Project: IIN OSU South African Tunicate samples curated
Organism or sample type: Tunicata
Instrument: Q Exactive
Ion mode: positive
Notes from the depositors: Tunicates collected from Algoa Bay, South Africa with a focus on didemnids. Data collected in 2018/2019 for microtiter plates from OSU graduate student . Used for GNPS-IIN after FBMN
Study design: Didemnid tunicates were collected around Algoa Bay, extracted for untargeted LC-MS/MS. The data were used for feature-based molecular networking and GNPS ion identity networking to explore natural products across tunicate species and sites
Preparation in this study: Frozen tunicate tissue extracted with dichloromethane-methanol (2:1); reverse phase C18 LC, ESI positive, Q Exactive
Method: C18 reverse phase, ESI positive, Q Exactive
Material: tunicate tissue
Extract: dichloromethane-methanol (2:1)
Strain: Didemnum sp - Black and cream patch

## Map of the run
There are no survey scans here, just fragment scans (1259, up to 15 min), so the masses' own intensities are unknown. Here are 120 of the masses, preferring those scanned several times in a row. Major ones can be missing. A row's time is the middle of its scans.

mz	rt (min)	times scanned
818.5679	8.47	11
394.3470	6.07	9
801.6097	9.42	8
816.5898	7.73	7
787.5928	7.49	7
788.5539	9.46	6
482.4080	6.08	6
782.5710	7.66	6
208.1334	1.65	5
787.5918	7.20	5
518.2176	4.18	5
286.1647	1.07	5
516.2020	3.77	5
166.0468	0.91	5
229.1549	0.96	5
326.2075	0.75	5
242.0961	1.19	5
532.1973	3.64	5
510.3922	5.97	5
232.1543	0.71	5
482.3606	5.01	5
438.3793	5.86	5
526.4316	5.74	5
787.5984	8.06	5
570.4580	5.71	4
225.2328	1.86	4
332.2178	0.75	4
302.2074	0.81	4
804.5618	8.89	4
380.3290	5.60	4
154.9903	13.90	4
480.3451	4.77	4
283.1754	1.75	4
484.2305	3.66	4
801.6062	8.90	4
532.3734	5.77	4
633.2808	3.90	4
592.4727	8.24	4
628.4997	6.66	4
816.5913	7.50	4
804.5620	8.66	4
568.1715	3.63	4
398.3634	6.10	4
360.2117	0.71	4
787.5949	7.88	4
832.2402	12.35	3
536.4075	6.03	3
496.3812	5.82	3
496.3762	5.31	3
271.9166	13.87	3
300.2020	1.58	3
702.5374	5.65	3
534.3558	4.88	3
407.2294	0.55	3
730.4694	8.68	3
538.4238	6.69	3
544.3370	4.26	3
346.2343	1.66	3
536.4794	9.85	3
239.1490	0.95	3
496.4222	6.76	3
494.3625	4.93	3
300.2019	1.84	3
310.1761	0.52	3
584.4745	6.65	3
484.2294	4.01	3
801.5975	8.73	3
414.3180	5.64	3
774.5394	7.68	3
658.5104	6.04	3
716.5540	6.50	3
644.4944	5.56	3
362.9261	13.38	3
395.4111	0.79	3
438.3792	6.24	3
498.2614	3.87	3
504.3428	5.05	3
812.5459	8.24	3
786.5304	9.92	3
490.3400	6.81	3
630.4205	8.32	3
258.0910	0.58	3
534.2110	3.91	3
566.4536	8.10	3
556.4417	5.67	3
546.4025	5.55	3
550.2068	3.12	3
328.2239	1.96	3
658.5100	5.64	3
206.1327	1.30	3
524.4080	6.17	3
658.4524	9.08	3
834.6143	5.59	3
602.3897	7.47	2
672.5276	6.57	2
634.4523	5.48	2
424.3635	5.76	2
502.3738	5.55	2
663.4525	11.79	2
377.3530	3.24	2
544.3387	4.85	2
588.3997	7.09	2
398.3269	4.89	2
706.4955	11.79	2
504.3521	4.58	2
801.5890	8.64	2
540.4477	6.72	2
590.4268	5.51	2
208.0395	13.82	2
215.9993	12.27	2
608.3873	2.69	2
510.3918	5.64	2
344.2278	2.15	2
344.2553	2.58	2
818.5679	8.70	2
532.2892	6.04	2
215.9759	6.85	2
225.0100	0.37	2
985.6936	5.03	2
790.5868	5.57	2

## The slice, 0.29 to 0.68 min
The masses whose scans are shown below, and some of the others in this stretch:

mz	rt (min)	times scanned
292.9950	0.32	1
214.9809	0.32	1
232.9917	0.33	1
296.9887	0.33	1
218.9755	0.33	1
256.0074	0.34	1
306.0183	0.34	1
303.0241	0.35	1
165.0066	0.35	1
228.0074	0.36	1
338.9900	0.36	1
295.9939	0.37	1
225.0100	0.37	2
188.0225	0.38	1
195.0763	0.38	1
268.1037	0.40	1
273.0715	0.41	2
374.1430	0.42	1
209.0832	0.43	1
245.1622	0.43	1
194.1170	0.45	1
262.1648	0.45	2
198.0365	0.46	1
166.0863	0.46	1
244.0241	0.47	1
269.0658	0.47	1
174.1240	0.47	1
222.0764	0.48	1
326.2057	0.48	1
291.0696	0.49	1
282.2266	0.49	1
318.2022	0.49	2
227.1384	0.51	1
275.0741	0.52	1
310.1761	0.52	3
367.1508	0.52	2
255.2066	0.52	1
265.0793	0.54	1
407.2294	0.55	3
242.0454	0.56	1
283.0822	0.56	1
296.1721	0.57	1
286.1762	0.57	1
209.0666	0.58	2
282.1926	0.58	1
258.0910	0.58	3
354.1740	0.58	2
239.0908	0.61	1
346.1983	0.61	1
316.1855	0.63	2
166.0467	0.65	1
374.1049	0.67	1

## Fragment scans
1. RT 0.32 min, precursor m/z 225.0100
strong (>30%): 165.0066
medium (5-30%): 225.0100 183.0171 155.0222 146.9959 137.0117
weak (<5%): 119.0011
Tentative composition C7H10KN2O2S+. (p = 0.85).
Assigned peaks: 119.0011: C4H4KN2+ | 137.0117: C4H6KN2O+ | 146.9959: C5H4KN2O+ | 155.0222: C4H8KN2O2+ | 165.0066: C5H6KN2O2+ | 225.0100: C7H10KN2O2S+ precursor

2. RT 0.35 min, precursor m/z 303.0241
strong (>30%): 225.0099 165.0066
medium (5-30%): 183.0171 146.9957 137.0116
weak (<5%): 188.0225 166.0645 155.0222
Ranked ion formulas (unconfirmed): C11H9F2N2O4S+ 0.11. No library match.

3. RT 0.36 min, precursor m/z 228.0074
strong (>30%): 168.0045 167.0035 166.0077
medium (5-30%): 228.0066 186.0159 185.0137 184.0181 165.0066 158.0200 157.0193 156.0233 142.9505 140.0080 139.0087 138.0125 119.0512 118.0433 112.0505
Formula C7H5N3O4S ([M+H]+), rings plus double bonds: 7. No structure assigned.
Assigned peaks: 112.0505: C4H6N3O+ | 138.0125: C5H4N3S+ | 139.0087: C6H5NOS+• | 156.0233: C5H6N3OS+ | 158.0200: C4H4N3O4+ | 166.0077: C6H4N3OS+ | 184.0181: C6H6N3O2S+ | 228.0066: C7H6N3O4S+ precursor

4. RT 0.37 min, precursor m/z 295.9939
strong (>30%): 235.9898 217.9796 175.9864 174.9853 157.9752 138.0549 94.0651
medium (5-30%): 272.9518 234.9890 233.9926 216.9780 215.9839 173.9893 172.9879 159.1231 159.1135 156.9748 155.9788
Reads as inorganic or metal-containing ion. (p = 0.80)

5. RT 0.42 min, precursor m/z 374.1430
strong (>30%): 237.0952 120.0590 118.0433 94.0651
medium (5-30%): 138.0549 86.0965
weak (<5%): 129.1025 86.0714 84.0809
Low-mass fragments fit 94.0651 C6H8N+, 86.0965 C5H12N+. Formula: undetermined. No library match.

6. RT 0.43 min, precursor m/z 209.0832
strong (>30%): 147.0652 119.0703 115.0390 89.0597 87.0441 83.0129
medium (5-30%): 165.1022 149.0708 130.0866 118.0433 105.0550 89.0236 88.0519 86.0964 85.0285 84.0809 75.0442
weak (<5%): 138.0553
Low-mass fragments fit 130.0866 C6H12NO2+, 119.0703 C5H11O3+, 105.0550 C4H9O3+, 89.0597 C4H9O2+, 89.0236 C3H5O3+, 87.0441 C4H7O2+, 75.0442 C3H7O2+. Formula: undetermined. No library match.

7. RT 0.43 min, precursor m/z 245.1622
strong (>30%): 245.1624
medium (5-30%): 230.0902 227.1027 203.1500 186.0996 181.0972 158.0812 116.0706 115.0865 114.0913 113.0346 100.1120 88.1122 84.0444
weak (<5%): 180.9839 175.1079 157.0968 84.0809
Ion C10H21N4O3+, likely [M+H]+ of C10H20N4O3; structure open. (p = 0.90).
Assigned peaks: 84.0444: C4H6NO+ | 84.0809: C5H10N+ | 88.1122: C5H14N+ | 100.1120: C6H14N+ | 113.0346: C4H5N2O2+ | 114.0913: C6H12NO+ | 115.0865: C5H11N2O+ | 116.0706: C5H10NO2+ | 157.0968: C7H13N2O2+ | 158.0812: C7H12NO3+ | 175.1079: C7H15N2O3+ | 181.0972: C9H13N2O2+ | 203.1500: C8H19N4O2+ | 245.1624: C10H21N4O3+ precursor
Chance of each structure for C10H20N4O3 [M+H]+: CC(=O)NC(CCCNC(=N)N(C)C)C(=O)O (in silico) (0.11) | CCNC(N)=NCCCC(NC(C)=O)C(=O)O (0.07) | CN=C(NC)NCCCC(NC(C)=O)C(=O)O (in silico) (0.04) | other (0.78)

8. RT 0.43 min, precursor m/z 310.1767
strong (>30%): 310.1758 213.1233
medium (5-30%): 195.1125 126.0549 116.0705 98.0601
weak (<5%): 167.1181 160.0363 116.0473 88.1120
Ion formula C15H24N3O4+; adduct and structure open. (p = 1.00). Class: Polypeptides.
Assigned peaks: 98.0601: C5H8NO+ | 116.0705: C5H10NO2+ | 126.0549: C6H8NO2+ | 195.1125: C10H15N2O2+ | 213.1233: C10H17N2O3+ | 310.1758: C15H24N3O4+ precursor

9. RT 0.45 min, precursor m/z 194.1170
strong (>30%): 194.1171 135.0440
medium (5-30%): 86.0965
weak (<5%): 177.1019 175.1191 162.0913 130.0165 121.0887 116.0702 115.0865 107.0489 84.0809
Ion formula C11H16NO2+; adduct and structure open. (p = 1.00).
Assigned peaks: 86.0965: C5H12N+ | 107.0489: C7H7O+ | 135.0440: C8H7O2+ | 194.1171: C11H16NO2+ precursor

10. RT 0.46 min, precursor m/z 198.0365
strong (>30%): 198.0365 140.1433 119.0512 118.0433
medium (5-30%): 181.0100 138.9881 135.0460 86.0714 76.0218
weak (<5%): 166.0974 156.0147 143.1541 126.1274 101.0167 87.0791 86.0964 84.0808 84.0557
Neutral losses: NH3 to 181.0100. Formula: undetermined. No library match.

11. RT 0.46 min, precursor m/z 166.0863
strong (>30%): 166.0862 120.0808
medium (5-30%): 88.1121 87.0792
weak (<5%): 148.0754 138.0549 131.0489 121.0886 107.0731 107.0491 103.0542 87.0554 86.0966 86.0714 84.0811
Ion formula C9H12NO2+; adduct and structure open. (p = 1.00).
Assigned peaks: 103.0542: C8H7+ | 107.0491: C7H7O+ | 120.0808: C8H10N+ | 138.0549: C7H8NO2+ | 166.0862: C9H12NO2+ precursor
Chance of each structure: Cinnamic acid, O=C(O)C=Cc1ccccc1 as [M+NH4]+ (0.29) | Phenylalanine, NC(Cc1ccccc1)C(=O)O as [M+H]+ (0.12) | other (0.59)

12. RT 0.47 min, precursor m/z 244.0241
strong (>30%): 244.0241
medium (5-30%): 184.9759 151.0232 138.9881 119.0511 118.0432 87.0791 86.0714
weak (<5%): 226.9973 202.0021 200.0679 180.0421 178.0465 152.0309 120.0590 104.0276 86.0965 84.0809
Neutral losses: NH3 to 226.9973. Formula: undetermined. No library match.

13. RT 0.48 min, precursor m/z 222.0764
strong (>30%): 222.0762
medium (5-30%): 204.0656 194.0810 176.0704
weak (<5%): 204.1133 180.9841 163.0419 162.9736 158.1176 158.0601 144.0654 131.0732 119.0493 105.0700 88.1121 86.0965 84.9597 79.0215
Ion formula C11H12NO4+; adduct and structure open. (p = 0.96).
Assigned peaks: 105.0700: C8H9+ | 119.0493: C8H7O+ | 158.0601: C10H8NO+ | 176.0704: C10H10NO2+ | 194.0810: C10H12NO3+ | 204.0656: C11H10NO3+ | 222.0762: C11H12NO4+ precursor

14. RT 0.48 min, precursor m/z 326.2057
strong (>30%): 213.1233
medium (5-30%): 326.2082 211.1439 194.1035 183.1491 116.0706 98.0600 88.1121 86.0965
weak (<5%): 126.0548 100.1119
Ion C16H28N3O4+, likely [M+H]+ of C16H27N3O4; structure open. (p = 0.96).
Assigned peaks: 86.0965: C5H12N+ | 88.1121: C5H14N+ | 98.0600: C5H8NO+ | 116.0706: C5H10NO2+ | 183.1491: C10H19N2O+ | 211.1439: C11H19N2O2+ | 213.1233: C10H17N2O3+ | 326.2082: C16H28N3O4+ precursor
Chance of each structure for C16H27N3O4 [M+H]+: Ile-Pro-Pro, CCC(C)C(N)C(=O)N1CCCC1C(=O)N1CCCC1C(=O)O (0.47) | Leu-Pro-Pro, CC(C)CC(N)C(=O)N1CCCC1C(=O)N1CCCC1C(=O)O (0.32) | other (0.21)

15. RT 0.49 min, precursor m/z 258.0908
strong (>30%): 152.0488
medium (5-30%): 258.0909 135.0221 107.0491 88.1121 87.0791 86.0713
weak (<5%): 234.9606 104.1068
Ion C10H16N3O3S+, likely [M+H]+ of C10H15N3O3S; structure open. (p = 0.79). Class: Phenols.
Assigned peaks: 86.0713: C3H8N3+ | 107.0491: C7H7O+ | 135.0221: C3H7N2O2S+ | 152.0488: C3H10N3O2S+ | 258.0909: C10H16N3O3S+ precursor
Chance of each structure for C10H15N3O3S [M+H]+: N=C(N)NCCS(=O)(=O)Cc1ccc(O)cc1 (in silico) (0.18) | other (0.82)

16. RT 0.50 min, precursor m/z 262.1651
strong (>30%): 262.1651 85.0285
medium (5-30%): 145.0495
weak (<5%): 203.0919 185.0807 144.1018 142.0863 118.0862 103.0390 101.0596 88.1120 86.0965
[M+H]+ of CAR 5:0;O, C12H23NO5 (rule-based lipid annotation).
Assigned peaks: 85.0285: C4H5O2+ | 88.1120: C5H14N+ | 118.0862: C5H12NO2+ | 142.0863: C7H12NO2+ | 144.1018: C7H14NO2+ | 145.0495: C6H9O4+ | 185.0807: C9H13O4+ | 262.1651: C12H24NO5+ precursor

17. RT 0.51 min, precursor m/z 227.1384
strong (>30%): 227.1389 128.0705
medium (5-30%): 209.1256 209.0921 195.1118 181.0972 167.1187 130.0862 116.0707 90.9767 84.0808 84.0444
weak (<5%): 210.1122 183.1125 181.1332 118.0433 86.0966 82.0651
Ion C11H19N2O3+, likely [M+H]+ of C11H18N2O3; structure open. (p = 0.91).
Assigned peaks: 82.0651: C5H8N+ | 84.0444: C4H6NO+ | 84.0808: C5H10N+ | 86.0966: C5H12N+ | 116.0707: C5H10NO2+ | 128.0705: C6H10NO2+ | 130.0862: C6H12NO2+ | 167.1187: C9H15N2O+ | 181.0972: C9H13N2O2+ | 181.1332: C10H17N2O+ | 183.1125: C9H15N2O2+ | 195.1118: C10H15N2O2+ | 210.1122: C11H16NO3+ | 227.1389: C11H19N2O3+ precursor
Chance of each structure for C11H18N2O3 [M+H]+: 1-[(3S)-piperidine-3-carbonyl]pyrrolidine-2-carboxylic acid, O=C(O)C1CCCN1C(=O)C1CCCNC1 (0.21) | other (0.79)

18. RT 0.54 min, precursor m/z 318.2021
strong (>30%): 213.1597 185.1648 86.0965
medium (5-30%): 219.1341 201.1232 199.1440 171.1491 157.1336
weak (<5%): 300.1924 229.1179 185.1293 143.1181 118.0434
[M+H]+ of C14H27N3O5; a weak lead is Ile-Ser-Val, CCC(C)C(N)C(=O)NC(CO)C(=O)NC(C(=O)O)C(C)C or something close to it. (p = 0.51).
Assigned peaks: 86.0965: C5H12N+ | 157.1336: C8H17N2O+ | 171.1491: C9H19N2O+ | 185.1648: C10H21N2O+ | 199.1440: C10H19N2O2+ | 201.1232: C9H17N2O3+ | 213.1597: C11H21N2O2+ | 219.1341: C9H19N2O4+

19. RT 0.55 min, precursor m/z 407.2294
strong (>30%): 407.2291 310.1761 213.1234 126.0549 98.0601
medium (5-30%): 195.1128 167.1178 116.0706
Ion C20H31N4O5+, likely [M+H]+ of C20H30N4O5; structure open. (p = 0.99).
Assigned peaks: 98.0601: C5H8NO+ | 116.0706: C5H10NO2+ | 126.0549: C6H8NO2+ | 167.1178: C9H15N2O+ | 195.1128: C10H15N2O2+ | 213.1234: C10H17N2O3+ | 310.1761: C15H24N3O4+ | 407.2291: C20H31N4O5+ precursor
Chance of each structure for C20H30N4O5 [M+H]+: O=C(O)C1CCCN1C(=O)C1CCCN1C(=O)C1CCCN1C(=O)C1CCCN1 (in silico) (0.22) | O=C(OC(=O)C1CCCN1C(=O)C1CCCN1)C1CCCN1C(=O)C1CCCN1 (0.04) | other (0.74)

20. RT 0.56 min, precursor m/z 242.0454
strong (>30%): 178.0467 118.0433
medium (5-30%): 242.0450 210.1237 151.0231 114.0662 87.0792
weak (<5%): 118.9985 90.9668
Ion C8H11F3NO2S+; neutral C8H10F3NO2S, RDBE 3; structure open.
Assigned peaks: 151.0231: C5H8FO2S+ | 178.0467: C7H7F3NO+ | 242.0450: C8H11F3NO2S+ precursor

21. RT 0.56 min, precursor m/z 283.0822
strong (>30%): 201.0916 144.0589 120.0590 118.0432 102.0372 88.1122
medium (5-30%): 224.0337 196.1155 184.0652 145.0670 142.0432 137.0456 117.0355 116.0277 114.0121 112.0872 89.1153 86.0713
Formula: undetermined. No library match.

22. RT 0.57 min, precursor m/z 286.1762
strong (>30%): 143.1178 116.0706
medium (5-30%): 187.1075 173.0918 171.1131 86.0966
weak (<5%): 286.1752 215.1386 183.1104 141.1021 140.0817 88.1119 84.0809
Ion C13H24N3O4+, likely [M+H]+ of C13H23N3O4; structure open. (p = 0.98). Class: Carboxylic acids and derivatives.
Assigned peaks: 86.0966: C5H12N+ | 116.0706: C5H10NO2+ | 143.1178: C7H15N2O+ | 171.1131: C8H15N2O2+ | 173.0918: C7H13N2O3+ | 187.1075: C8H15N2O3+ | 215.1386: C10H19N2O3+ | 286.1752: C13H24N3O4+ precursor
Chance of each structure for C13H23N3O4 [M+H]+: Gly-Leu-Pro, CC(C)CC(NC(=O)CN)C(=O)N1CCCC1C(=O)O (0.14) | Ala-Val-Pro, CC(N)C(=O)NC(C(=O)N1CCCC1C(=O)O)C(C)C (0.09) | Gly-Ile-Pro, CCC(C)C(NC(=O)CN)C(=O)N1CCCC1C(=O)O (0.06) | CC(C)CC(N)C(=O)NCC(=O)N1CCCC1C(=O)O (0.06) | Val-Ala-Pro, CC(NC(=O)C(N)C(C)C)C(=O)N1CCCC1C(=O)O (0.03) | other (0.62)

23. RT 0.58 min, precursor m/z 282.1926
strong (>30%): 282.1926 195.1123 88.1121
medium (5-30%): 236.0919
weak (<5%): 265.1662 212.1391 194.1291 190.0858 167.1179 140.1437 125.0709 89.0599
Low-mass fragments fit 88.1121 C5H14N+. Formula: undetermined. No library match.

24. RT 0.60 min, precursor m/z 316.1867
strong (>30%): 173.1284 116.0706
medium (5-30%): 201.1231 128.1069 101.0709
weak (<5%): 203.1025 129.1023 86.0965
Ion C14H26N3O5+, likely [M+H]+ of C14H25N3O5; structure open. (p = 0.99).
Assigned peaks: 101.0709: C4H9N2O+ | 116.0706: C5H10NO2+ | 128.1069: C7H14NO+ | 129.1023: C6H13N2O+ | 173.1284: C8H17N2O2+ | 201.1231: C9H17N2O3+
Chance of each structure for C14H25N3O5 [M+H]+: Thr-Val-Pro, CC(C)C(NC(=O)C(N)C(C)O)C(=O)N1CCCC1C(=O)O (0.29) | Val-Thr-Pro, CC(C)C(N)C(=O)NC(C(=O)N1CCCC1C(=O)O)C(C)O (0.05) | Leu-Ser-Pro, CC(C)CC(N)C(=O)NC(CO)C(=O)N1CCCC1C(=O)O (0.04) | Ser-Leu-Pro, CC(C)CC(NC(=O)C(N)CO)C(=O)N1CCCC1C(=O)O (0.04) | other (0.58)

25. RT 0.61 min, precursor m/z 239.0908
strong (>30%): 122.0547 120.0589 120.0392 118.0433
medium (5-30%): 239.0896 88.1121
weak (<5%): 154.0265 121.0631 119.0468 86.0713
Tentative composition C6H17N6S2+. What was isolated is the M+2 isotope of that ion. (p = 0.67)

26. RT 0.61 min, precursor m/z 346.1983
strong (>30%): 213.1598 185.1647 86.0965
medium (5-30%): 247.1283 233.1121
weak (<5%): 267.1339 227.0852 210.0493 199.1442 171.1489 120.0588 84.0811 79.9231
Ion C15H28N3O6+, likely [M+H]+ of C15H27N3O6; structure open. (p = 1.00). Class: Polypeptides.
Assigned peaks: 86.0965: C5H12N+ | 185.1647: C10H21N2O+ | 213.1598: C11H21N2O2+ | 233.1121: C9H17N2O5+ | 247.1283: C10H19N2O5+

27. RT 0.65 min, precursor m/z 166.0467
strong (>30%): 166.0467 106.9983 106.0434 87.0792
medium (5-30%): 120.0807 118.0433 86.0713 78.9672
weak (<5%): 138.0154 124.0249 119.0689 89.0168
[M+H]+ of C4H11N3S2; best candidate, uncertain: 2-[2-(methyldisulfanyl)ethyl]guanidine, CSSCCN=C(N)N. (p = 0.67). Class: Organic disulfides.
Assigned peaks: 78.9672: CH3S2+ | 86.0713: C3H8N3+ | 106.9983: C3H7S2+ | 118.0433: C3H8N3S+ | 166.0467: C4H12N3S2+ precursor
Chance of each structure for C4H11N3S2 [M+H]+: 2-[2-(methyldisulfanyl)ethyl]guanidine, CSSCCN=C(N)N (0.67) | other (0.33)

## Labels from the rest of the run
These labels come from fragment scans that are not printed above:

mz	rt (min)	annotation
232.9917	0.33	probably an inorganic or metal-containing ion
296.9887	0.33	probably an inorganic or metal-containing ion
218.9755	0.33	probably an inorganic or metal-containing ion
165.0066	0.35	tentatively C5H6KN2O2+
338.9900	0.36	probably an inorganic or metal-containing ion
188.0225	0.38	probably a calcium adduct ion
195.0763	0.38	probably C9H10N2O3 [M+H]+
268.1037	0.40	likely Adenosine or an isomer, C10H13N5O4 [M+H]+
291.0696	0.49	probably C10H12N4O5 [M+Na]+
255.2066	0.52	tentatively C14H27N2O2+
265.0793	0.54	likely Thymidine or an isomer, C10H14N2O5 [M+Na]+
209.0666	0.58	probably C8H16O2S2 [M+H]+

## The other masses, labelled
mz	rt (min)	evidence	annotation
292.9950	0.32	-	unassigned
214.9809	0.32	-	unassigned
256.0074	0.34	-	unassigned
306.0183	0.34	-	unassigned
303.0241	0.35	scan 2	unassigned
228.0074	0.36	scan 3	probably C7H5N3O4S [M+H]+
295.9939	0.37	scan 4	probably an inorganic or metal-containing ion
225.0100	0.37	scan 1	tentatively C7H10KN2O2S+
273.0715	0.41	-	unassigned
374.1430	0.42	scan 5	unassigned
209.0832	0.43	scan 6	unassigned
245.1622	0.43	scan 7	probably C10H20N4O3 [M+H]+
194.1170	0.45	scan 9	C11H16NO2+
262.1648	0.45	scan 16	CAR 5:0;O, C12H23NO5 [M+H]+
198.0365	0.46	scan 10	unassigned
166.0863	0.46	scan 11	C9H12NO2+
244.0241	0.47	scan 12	unassigned
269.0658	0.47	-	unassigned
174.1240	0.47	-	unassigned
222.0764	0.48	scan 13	C11H12NO4+
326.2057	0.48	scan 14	probably C16H27N3O4 [M+H]+
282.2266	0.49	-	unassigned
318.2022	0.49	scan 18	tentatively Ile-Ser-Val or an isomer, C14H27N3O5 [M+H]+
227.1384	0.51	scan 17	probably C11H18N2O3 [M+H]+
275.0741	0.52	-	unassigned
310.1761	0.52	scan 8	C15H24N3O4+
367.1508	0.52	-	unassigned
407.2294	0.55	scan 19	probably C20H30N4O5 [M+H]+
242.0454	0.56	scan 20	C8H11F3NO2S+
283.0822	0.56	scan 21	unassigned
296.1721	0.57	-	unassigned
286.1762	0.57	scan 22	probably C13H23N3O4 [M+H]+
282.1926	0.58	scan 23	unassigned
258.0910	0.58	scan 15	probably C10H15N3O3S [M+H]+
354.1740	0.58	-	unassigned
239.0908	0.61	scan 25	perhaps an isotope peak of C6H17N6S2+
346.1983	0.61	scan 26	probably C15H27N3O6 [M+H]+
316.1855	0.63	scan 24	probably C14H25N3O5 [M+H]+
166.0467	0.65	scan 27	tentatively 2-[2-(methyldisulfanyl)ethyl]guanidine, C4H11N3S2 [M+H]+
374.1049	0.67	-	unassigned